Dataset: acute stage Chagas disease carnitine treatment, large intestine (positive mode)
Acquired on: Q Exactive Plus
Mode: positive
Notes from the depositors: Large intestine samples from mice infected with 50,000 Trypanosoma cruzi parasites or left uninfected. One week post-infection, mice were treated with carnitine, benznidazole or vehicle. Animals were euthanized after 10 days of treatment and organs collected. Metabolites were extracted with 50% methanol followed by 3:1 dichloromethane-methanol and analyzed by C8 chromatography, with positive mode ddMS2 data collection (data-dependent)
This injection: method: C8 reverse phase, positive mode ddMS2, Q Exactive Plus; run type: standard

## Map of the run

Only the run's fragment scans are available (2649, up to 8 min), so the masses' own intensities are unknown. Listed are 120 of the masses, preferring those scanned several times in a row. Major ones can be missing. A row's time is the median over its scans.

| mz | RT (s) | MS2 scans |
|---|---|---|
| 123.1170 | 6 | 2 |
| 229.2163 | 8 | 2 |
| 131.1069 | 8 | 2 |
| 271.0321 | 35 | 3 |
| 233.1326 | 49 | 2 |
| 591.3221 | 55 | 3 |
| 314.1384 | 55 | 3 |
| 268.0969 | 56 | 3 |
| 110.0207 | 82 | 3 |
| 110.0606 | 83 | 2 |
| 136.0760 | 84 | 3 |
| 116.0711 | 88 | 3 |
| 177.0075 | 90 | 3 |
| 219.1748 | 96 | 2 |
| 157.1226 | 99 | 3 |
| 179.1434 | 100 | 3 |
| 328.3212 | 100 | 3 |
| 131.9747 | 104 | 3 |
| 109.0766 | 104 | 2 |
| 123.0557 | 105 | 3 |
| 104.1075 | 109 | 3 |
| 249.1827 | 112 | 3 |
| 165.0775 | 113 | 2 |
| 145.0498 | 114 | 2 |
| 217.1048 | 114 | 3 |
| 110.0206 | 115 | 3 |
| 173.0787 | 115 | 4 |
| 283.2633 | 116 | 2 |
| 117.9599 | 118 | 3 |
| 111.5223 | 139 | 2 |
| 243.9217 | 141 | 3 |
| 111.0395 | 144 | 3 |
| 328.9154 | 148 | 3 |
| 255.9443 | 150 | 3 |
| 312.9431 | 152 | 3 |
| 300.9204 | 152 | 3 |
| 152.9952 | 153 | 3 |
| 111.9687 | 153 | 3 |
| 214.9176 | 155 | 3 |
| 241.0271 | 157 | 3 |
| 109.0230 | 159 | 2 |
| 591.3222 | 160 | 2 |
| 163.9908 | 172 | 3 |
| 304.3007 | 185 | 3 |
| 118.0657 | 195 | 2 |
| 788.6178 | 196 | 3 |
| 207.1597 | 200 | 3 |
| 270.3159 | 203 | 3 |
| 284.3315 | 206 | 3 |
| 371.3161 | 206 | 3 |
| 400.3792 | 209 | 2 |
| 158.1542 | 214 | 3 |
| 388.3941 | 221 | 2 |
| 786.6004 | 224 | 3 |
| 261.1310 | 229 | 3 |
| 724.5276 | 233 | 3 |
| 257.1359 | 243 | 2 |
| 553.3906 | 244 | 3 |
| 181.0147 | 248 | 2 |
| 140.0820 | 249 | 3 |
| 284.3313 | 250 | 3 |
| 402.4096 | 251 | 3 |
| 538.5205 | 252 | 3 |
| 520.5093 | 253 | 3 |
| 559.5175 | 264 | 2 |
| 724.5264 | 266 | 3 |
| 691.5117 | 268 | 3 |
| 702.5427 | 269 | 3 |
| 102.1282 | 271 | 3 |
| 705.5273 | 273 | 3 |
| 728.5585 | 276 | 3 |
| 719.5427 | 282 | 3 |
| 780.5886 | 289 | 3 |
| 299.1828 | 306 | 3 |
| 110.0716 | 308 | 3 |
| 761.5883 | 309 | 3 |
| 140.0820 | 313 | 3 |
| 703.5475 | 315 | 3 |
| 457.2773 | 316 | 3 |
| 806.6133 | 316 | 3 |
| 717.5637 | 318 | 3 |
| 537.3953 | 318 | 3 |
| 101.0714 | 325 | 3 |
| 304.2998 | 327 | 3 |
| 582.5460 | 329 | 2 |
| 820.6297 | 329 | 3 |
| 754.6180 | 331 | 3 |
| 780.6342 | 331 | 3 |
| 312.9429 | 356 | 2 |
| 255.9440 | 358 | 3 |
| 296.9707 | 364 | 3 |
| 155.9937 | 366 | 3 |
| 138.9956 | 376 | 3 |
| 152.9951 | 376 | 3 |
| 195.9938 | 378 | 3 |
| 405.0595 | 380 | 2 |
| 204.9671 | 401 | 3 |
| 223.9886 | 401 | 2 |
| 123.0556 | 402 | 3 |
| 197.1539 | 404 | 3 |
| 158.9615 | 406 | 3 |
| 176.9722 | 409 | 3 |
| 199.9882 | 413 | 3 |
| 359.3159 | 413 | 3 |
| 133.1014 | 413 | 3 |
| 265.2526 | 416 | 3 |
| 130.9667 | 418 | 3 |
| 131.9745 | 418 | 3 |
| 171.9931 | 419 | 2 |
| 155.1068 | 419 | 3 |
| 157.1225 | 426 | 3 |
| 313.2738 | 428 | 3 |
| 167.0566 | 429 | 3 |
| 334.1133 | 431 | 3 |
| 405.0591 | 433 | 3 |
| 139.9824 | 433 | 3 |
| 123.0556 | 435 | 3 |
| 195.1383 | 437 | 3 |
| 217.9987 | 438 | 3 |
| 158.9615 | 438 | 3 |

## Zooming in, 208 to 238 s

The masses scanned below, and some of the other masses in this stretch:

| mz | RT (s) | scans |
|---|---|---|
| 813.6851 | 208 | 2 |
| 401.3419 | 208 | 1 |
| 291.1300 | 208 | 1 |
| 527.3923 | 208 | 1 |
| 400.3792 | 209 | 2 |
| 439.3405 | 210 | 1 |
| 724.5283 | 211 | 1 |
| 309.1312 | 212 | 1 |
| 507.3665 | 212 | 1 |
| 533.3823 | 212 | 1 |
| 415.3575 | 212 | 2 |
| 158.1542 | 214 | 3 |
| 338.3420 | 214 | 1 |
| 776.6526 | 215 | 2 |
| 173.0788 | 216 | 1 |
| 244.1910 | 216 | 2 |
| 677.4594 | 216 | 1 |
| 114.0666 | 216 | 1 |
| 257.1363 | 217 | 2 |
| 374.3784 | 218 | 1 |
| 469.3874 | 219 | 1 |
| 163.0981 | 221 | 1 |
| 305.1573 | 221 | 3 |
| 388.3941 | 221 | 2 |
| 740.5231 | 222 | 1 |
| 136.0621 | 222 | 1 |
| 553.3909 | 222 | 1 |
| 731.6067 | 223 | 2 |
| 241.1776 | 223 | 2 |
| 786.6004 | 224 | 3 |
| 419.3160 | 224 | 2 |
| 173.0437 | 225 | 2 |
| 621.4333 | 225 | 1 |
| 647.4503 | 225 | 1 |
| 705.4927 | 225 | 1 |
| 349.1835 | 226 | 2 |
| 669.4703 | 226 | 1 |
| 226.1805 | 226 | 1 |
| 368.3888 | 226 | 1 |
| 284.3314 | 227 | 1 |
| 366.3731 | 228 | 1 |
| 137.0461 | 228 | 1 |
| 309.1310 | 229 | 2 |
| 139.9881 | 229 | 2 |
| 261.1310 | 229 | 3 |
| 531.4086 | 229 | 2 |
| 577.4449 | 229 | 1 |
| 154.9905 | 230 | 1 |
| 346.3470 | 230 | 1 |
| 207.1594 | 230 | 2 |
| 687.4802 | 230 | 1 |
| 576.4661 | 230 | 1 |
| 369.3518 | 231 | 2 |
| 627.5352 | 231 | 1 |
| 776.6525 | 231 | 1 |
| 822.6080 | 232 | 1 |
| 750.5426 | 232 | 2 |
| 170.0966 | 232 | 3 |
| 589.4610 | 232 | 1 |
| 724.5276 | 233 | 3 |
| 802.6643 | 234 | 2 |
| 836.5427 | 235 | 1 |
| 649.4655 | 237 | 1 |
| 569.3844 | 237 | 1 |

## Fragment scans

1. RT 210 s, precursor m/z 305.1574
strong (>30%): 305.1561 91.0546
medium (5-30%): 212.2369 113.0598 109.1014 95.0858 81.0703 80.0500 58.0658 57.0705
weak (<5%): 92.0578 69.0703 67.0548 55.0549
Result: Small ions: 113.0598 C6H9O2+, 109.1014 C8H13+, 95.0858 C7H11+, 91.0546 C7H7+, 81.0703 C6H9+, 80.0500 C5H6N+, 69.0703 C5H9+, 67.0548 C5H7+, 58.0658 C3H8N+, 57.0705 C4H9+, 55.0549 C4H7+. Formula: undetermined. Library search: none.

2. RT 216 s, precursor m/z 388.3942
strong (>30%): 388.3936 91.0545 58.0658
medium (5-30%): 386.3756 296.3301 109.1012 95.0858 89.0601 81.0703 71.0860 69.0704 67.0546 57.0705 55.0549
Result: [M]+ of C27H50N: N-Benzyldimethylstearyl ammonium, CCCCCCCCCCCCCCCCCC[N+](C)(C)Cc1ccccc1, or an isomer much like it. Estimated probability 1.00. Likely class: Benzene and substituted derivatives.
Peak formulas, by exact mass: m/z 55.0549 C4H7+; m/z 57.0705 C4H9+; m/z 58.0658 C3H8N+; m/z 67.0546 C5H7+; m/z 69.0704 C5H9+; m/z 71.0860 C5H11+; m/z 81.0703 C6H9+; m/z 91.0545 C7H7+; m/z 95.0858 C7H11+; m/z 109.1012 C8H13+; m/z 388.3936 precursor

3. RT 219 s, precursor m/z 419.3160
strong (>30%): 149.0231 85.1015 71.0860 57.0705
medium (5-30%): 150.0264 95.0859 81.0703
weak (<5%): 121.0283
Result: Diisononyl phthalate, C26H42O4, [M+H]+, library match (level 2). SMILES CC(C)CCCCCCOC(=O)c1ccccc1C(=O)OCCCCCCC(C)C The spectrum does not separate it from Maxacalcitol (C=C1C(=CC=C2CCCC3(C)C2CCC3C(C)OCCC(C)(C)O)CC(O)CC1O). Compound class: Benzenoids / Benzene and substituted derivatives.
Peak formulas, by exact mass: m/z 57.0705 C4H9+; m/z 71.0860 C5H11+; m/z 85.1015 C6H13+; m/z 121.0283 C7H5O2+; m/z 149.0231 C8H5O3+

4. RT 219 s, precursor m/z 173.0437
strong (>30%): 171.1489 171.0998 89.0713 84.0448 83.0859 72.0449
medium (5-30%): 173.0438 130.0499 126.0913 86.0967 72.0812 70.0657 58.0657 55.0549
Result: Ion formula probably C6H6N4NaO+. Another ion of the same compound would help confirm this. Much of the strong signal is not assigned to this ion.

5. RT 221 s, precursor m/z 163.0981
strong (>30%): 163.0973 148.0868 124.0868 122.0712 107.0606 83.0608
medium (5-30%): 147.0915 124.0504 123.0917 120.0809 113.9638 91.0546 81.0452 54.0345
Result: Ion formula probably C8H11N4+. Estimated probability 0.83.
Peak formulas, by exact mass: m/z 54.0345 C3H4N+; m/z 81.0452 C4H5N2+ (loss of C4H6N2); m/z 83.0608 C4H7N2+ (loss of C4H4N2); m/z 107.0606 C6H7N2+ (loss of C2H4N2); m/z 122.0712 C6H8N3+ (loss of C2H3N); m/z 123.0917 C7H11N2+ (loss of CN2); m/z 124.0868 C6H10N3+ (loss of C2HN); m/z 163.0973 precursor

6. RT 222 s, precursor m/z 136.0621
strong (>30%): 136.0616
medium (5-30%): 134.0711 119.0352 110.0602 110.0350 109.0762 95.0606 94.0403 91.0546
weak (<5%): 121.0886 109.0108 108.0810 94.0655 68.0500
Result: Composition C5H6N5+; not identified further.

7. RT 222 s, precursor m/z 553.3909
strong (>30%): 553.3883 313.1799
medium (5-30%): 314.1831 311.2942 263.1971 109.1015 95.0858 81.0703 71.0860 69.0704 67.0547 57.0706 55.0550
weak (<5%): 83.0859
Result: Ion formula probably C30H58NaO5S+. A better scan would help confirm this. Estimated probability 0.66.
Candidates for C30H58O5S [M+Na]+, with the chance of each: Didodecyl 3,3'-sulphinylbispropionate, CCCCCCCCCCCCOC(=O)CC[S+]([O-])CCC(=O)OCCCCCCCCCCCC 0.24; something else 0.76
Peak formulas, by exact mass: m/z 55.0550 C4H7+; m/z 57.0706 C4H9+; m/z 67.0547 C5H7+; m/z 69.0704 C5H9+; m/z 71.0860 C5H11+; m/z 81.0703 C6H9+; m/z 83.0859 C6H11+; m/z 95.0858 C7H11+; m/z 109.1015 C8H13+; m/z 311.2942 C20H39O2+; m/z 313.1799 C15H30NaO3S+; m/z 553.3883 precursor

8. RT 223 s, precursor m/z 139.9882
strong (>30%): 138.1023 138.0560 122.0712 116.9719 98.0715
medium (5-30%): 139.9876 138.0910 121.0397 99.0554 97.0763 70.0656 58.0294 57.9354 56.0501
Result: Likely inorganic or metal-containing ion. A better scan would help confirm this. Estimated probability 0.78.

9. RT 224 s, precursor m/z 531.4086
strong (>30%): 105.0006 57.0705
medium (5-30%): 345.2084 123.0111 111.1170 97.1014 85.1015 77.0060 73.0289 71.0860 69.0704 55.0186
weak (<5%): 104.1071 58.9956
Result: Likely CCCCCCCCCCCCOC(=O)CCSCCC(=O)OCCCCCCC(O)CCCCC or a close isomer (C30H58O5S, [M+H]+). Estimated probability 0.87. Likely class: Carboxylic acids and derivatives.
Peak formulas, by exact mass: m/z 55.0186 C3H3O+; m/z 57.0705 C4H9+; m/z 58.9956 C2H3S+; m/z 69.0704 C5H9+; m/z 71.0860 C5H11+; m/z 73.0289 C3H5O2+; m/z 77.0060 C2H5OS+; m/z 85.1015 C6H13+; m/z 97.1014 C7H13+; m/z 105.0006 C3H5O2S+; m/z 111.1170 C8H15+; m/z 123.0111 C3H7O3S+; m/z 345.2084 C18H33O4S+

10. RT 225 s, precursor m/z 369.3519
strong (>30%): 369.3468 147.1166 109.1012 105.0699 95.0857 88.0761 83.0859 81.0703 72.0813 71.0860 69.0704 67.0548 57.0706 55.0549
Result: Small ions: 147.1166 C11H15+, 109.1012 C8H13+, 105.0699 C8H9+, 95.0857 C7H11+, 88.0761 C4H10NO+, 83.0859 C6H11+, 81.0703 C6H9+, 72.0813 C4H10N+, 71.0860 C5H11+, 69.0704 C5H9+, 67.0548 C5H7+, 57.0706 C4H9+, 55.0549 C4H7+. Formula: undetermined. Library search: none.

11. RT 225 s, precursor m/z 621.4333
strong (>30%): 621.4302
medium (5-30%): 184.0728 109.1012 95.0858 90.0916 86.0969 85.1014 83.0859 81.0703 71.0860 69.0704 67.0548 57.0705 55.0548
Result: Small ions: 109.1012 C8H13+, 95.0858 C7H11+, 90.0916 C4H12NO+, 86.0969 C5H12N+, 85.1014 C6H13+, 83.0859 C6H11+, 81.0703 C6H9+, 71.0860 C5H11+, 69.0704 C5H9+, 67.0548 C5H7+, 57.0705 C4H9+, 55.0548 C4H7+. Formula: undetermined. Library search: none.

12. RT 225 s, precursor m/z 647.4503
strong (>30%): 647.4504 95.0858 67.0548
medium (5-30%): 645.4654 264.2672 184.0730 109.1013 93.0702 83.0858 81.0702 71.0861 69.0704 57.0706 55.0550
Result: Small ions: 109.1013 C8H13+, 95.0858 C7H11+, 93.0702 C7H9+, 83.0858 C6H11+, 81.0702 C6H9+, 71.0861 C5H11+, 69.0704 C5H9+, 67.0548 C5H7+, 57.0706 C4H9+, 55.0550 C4H7+. Formula: undetermined. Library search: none.

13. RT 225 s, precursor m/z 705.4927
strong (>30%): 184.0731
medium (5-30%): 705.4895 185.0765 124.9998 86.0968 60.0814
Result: Small ions: 86.0968 C5H12N+, 60.0814 C3H10N+. Formula: undetermined. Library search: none.

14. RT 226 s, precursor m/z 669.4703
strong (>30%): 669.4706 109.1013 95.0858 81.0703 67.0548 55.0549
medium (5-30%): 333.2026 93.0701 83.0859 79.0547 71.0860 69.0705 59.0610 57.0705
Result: Ion formula probably C39H66NaO7+.
Peak formulas, by exact mass: m/z 55.0549 C4H7+; m/z 57.0705 C4H9+; m/z 67.0548 C5H7+; m/z 69.0705 C5H9+; m/z 71.0860 C5H11+; m/z 79.0547 C6H7+; m/z 81.0703 C6H9+; m/z 83.0859 C6H11+; m/z 93.0701 C7H9+; m/z 95.0858 C7H11+; m/z 109.1013 C8H13+; m/z 669.4706 precursor

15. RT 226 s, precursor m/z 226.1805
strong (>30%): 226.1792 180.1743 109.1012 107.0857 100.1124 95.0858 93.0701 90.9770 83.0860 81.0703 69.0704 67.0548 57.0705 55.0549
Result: Ion formula probably C13H24NO2+. Estimated probability 0.83.
Peak formulas, by exact mass: m/z 55.0549 C4H7+; m/z 57.0705 C4H9+; m/z 67.0548 C5H7+; m/z 69.0704 C5H9+; m/z 81.0703 C6H9+; m/z 83.0860 C6H11+; m/z 93.0701 C7H9+; m/z 95.0858 C7H11+; m/z 100.1124 C6H14N+; m/z 107.0857 C8H11+; m/z 109.1012 C8H13+; m/z 180.1743 C12H22N+ (loss of CH2O2); m/z 226.1792 precursor

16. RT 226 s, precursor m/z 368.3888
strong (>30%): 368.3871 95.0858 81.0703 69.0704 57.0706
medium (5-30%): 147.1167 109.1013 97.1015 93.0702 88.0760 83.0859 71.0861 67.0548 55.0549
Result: Tentatively tetracosanamide, CCCCCCCCCCCCCCCCCCCCCCCC(N)=O or a related isomer (C24H49NO, [M+H]+). Estimated probability 0.51. Likely class: Fatty Acyls. A better scan would help confirm this.
Candidates for C24H49NO [M+H]+, with the chance of each: tetracosanamide, CCCCCCCCCCCCCCCCCCCCCCCC(N)=O 0.34; something else 0.66
Peak formulas, by exact mass: m/z 55.0549 C4H7+; m/z 57.0706 C4H9+; m/z 67.0548 C5H7+; m/z 69.0704 C5H9+; m/z 71.0861 C5H11+; m/z 81.0703 C6H9+; m/z 83.0859 C6H11+; m/z 88.0760 C4H10NO+; m/z 93.0702 C7H9+; m/z 95.0858 C7H11+; m/z 97.1015 C7H13+; m/z 109.1013 C8H13+; m/z 368.3871 precursor

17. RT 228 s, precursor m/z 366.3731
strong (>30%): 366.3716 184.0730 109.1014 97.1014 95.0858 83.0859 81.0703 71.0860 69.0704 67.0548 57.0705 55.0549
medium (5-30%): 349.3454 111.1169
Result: Ion C24H48NO+; neutral C24H47NO, RDBE 2; structure open.
Peak formulas, by exact mass: m/z 55.0549 C4H7+; m/z 57.0705 C4H9+; m/z 67.0548 C5H7+; m/z 69.0704 C5H9+; m/z 71.0860 C5H11+; m/z 81.0703 C6H9+; m/z 83.0859 C6H11+; m/z 95.0858 C7H11+; m/z 97.1014 C7H13+; m/z 109.1014 C8H13+; m/z 111.1169 C8H15+; m/z 366.3716 precursor

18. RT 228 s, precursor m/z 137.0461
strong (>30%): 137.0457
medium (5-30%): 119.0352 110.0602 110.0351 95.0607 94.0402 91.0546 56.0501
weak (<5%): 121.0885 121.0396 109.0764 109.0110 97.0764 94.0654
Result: Likely formula C5H4N4O ([M+H]+, ion C5H5N4O+).

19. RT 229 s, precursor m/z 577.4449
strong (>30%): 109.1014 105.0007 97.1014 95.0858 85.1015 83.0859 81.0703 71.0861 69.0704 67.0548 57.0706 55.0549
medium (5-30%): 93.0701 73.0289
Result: Small ions: 109.1014 C8H13+, 97.1014 C7H13+, 95.0858 C7H11+, 93.0701 C7H9+, 85.1015 C6H13+, 83.0859 C6H11+, 81.0703 C6H9+, 73.0289 C3H5O2+, 71.0861 C5H11+, 69.0704 C5H9+, 67.0548 C5H7+, 57.0706 C4H9+, 55.0549 C4H7+. Formula: undetermined. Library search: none.

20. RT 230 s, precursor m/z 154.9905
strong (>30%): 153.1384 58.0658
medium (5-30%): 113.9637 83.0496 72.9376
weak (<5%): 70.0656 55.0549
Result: Formula: undetermined. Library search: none.

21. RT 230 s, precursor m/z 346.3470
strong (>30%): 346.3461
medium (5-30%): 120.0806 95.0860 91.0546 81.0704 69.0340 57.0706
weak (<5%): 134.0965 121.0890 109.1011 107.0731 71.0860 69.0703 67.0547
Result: Small ions: 134.0965 C9H12N+, 120.0806 C8H10N+, 109.1011 C8H13+, 95.0860 C7H11+, 91.0546 C7H7+, 81.0704 C6H9+, 71.0860 C5H11+, 69.0703 C5H9+, 69.0340 C4H5O+, 67.0547 C5H7+, 57.0706 C4H9+. Formula: undetermined. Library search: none.

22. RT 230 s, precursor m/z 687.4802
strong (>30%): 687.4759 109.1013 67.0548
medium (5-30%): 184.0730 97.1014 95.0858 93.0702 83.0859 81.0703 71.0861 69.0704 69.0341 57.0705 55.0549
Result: Small ions: 109.1013 C8H13+, 97.1014 C7H13+, 95.0858 C7H11+, 93.0702 C7H9+, 83.0859 C6H11+, 81.0703 C6H9+, 71.0861 C5H11+, 69.0704 C5H9+, 69.0341 C4H5O+, 67.0548 C5H7+, 57.0705 C4H9+, 55.0549 C4H7+. Tentative formulas, best first: C36H67N2O10+ 0.10. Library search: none.

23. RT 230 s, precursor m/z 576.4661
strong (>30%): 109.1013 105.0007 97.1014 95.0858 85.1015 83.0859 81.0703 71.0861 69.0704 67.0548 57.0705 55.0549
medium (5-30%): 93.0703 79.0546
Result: Likely formula C32H62O5S ([M+NH4]+, ion C32H66NO5S+). Estimated probability 0.77.
Peak formulas, by exact mass: m/z 55.0549 C4H7+; m/z 57.0705 C4H9+; m/z 67.0548 C5H7+; m/z 69.0704 C5H9+; m/z 71.0861 C5H11+; m/z 79.0546 C6H7+; m/z 81.0703 C6H9+; m/z 83.0859 C6H11+; m/z 85.1015 C6H13+; m/z 93.0703 C7H9+; m/z 95.0858 C7H11+; m/z 97.1014 C7H13+; m/z 105.0007 C3H5O2S+; m/z 109.1013 C8H13+

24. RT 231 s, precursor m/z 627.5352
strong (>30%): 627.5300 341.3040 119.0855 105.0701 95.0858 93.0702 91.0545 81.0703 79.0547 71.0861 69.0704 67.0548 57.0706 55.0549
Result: Ion formula probably C41H71O4+. Estimated probability 0.51.
Peak formulas, by exact mass: m/z 55.0549 C4H7+; m/z 57.0706 C4H9+; m/z 67.0548 C5H7+; m/z 69.0704 C5H9+; m/z 71.0861 C5H11+; m/z 79.0547 C6H7+; m/z 81.0703 C6H9+; m/z 91.0545 C7H7+; m/z 93.0702 C7H9+; m/z 95.0858 C7H11+; m/z 105.0701 C8H9+; m/z 119.0855 C9H11+; m/z 341.3040 C21H41O3+; m/z 627.5300 precursor

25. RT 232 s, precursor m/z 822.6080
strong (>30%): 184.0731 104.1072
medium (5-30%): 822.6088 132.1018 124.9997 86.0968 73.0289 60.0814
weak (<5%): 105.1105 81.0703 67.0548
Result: Small ions: 104.1072 C5H14NO+, 86.0968 C5H12N+, 73.0289 C3H5O2+, 60.0814 C3H10N+. Formula: undetermined. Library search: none.

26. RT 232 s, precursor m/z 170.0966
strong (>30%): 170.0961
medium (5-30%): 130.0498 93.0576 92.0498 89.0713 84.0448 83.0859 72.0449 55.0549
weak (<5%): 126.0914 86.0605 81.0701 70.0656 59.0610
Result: Composition C12H12N+; not identified further.

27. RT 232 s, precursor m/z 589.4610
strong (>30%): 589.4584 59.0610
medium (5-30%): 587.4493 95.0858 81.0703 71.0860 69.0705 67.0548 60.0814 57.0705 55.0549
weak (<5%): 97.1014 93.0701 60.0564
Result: Small ions: 97.1014 C7H13+, 95.0858 C7H11+, 93.0701 C7H9+, 81.0703 C6H9+, 71.0860 C5H11+, 69.0705 C5H9+, 67.0548 C5H7+, 60.0814 C3H10N+, 59.0610 C2H7N2+, 57.0705 C4H9+, 55.0549 C4H7+. Tentative formulas, best first: C32H65N2O5S+ 0.10. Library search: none.

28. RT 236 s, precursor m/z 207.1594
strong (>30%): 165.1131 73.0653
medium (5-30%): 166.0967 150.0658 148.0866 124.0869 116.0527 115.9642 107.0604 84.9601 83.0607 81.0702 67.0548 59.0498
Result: Likely formula C10H22O4 ([M+H]+, ion C10H23O4+). Estimated probability 0.93. Likely class: Organooxygen compounds.
Candidates for C10H22O4 [M+H]+, with the chance of each: COCC(C)OCC(C)OCC(C)O 0.22; 2-[2-(2-methoxypropoxy)propoxy]propan-1-ol, COC(C)COC(C)COC(C)CO 0.06; 3-[3-(3-methoxypropoxy)propoxy]propan-1-ol, COCCCOCCCOCCCO 0.05; something else 0.67
Peak formulas, by exact mass: m/z 59.0498 C3H7O+; m/z 67.0548 C5H7+; m/z 73.0653 C4H9O+; m/z 81.0702 C6H9+; m/z 165.1131 C7H17O4+ (loss of C3H6)

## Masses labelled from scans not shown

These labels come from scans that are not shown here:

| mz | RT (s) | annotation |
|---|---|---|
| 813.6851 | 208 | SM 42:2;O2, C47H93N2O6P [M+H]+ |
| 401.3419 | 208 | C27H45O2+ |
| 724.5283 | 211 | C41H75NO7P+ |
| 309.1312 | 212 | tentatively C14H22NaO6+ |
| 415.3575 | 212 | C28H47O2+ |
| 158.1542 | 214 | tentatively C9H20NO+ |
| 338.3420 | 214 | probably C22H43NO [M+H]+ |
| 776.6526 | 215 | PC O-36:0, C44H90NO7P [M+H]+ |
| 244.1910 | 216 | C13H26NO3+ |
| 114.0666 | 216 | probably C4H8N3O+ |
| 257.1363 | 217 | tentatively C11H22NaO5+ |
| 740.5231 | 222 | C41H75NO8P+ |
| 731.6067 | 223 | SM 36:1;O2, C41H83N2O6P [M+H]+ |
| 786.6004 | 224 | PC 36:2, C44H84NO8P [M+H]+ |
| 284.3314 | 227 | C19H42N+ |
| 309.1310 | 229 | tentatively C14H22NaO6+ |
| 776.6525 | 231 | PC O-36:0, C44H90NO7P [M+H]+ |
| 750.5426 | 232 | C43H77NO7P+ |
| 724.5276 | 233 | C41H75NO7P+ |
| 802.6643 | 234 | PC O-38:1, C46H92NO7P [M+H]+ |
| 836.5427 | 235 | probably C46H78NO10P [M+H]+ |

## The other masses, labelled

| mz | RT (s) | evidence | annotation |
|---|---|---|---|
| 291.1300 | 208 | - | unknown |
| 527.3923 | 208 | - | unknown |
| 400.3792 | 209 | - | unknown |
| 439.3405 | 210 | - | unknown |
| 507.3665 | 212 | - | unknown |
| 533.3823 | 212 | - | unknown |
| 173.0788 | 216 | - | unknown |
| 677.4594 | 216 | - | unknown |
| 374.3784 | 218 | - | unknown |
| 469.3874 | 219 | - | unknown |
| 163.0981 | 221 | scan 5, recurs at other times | tentatively C8H11N4+ (perhaps background, or a peak's tail) |
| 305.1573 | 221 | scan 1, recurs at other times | unknown (perhaps background, or a peak's tail) |
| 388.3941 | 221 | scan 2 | N-Benzyldimethylstearyl ammonium or an isomer, C27H50N [M]+, usually a lab contaminant |
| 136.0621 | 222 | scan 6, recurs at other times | probably C5H6N5+ (perhaps background, or a peak's tail) |
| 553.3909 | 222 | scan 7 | tentatively C30H58NaO5S+ |
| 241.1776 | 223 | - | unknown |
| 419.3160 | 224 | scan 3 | putatively Diisononyl phthalate or an isomer, C26H42O4 [M+H]+, usually a lab contaminant |
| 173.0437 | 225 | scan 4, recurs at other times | tentatively C6H6N4NaO+ (the spectrum may be mixed) (perhaps background, or a peak's tail) |
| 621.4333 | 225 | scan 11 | unknown |
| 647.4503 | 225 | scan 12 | unknown |
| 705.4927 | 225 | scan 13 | unknown |
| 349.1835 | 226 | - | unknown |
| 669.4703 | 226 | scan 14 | tentatively C39H66NaO7+ |
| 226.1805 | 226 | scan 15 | tentatively C13H24NO2+ |
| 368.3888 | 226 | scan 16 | tentatively tetracosanamide or an isomer, C24H49NO [M+H]+, usually a lab contaminant |
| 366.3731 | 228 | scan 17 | C24H48NO+ |
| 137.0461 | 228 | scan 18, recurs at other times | probably C5H4N4O [M+H]+ (perhaps background, or a peak's tail) |
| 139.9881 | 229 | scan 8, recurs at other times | probably an inorganic or metal-containing ion (perhaps background, or a peak's tail) |
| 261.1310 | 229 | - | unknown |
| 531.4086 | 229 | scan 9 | likely CCCCCCCCCCCCOC(=O)CCSCCC(=O)OCCCCCCC(O)CCCCC or an isomer, C30H58O5S [M+H]+, usually a lab contaminant |
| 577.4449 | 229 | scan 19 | unknown |
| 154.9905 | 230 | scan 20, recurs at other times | unknown (perhaps background, or a peak's tail) |
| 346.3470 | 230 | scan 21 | unknown |
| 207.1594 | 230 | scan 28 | probably C10H22O4 [M+H]+ |
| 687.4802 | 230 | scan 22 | unknown |
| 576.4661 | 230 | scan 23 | probably C32H62O5S [M+NH4]+ |
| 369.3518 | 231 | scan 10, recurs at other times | unknown (perhaps background, or a peak's tail) |
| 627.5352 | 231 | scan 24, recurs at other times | tentatively C41H71O4+ (perhaps background, or a peak's tail) |
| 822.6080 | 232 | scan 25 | unknown |
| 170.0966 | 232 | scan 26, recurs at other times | probably C12H12N+ (perhaps background, or a peak's tail) |
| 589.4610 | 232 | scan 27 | unknown |
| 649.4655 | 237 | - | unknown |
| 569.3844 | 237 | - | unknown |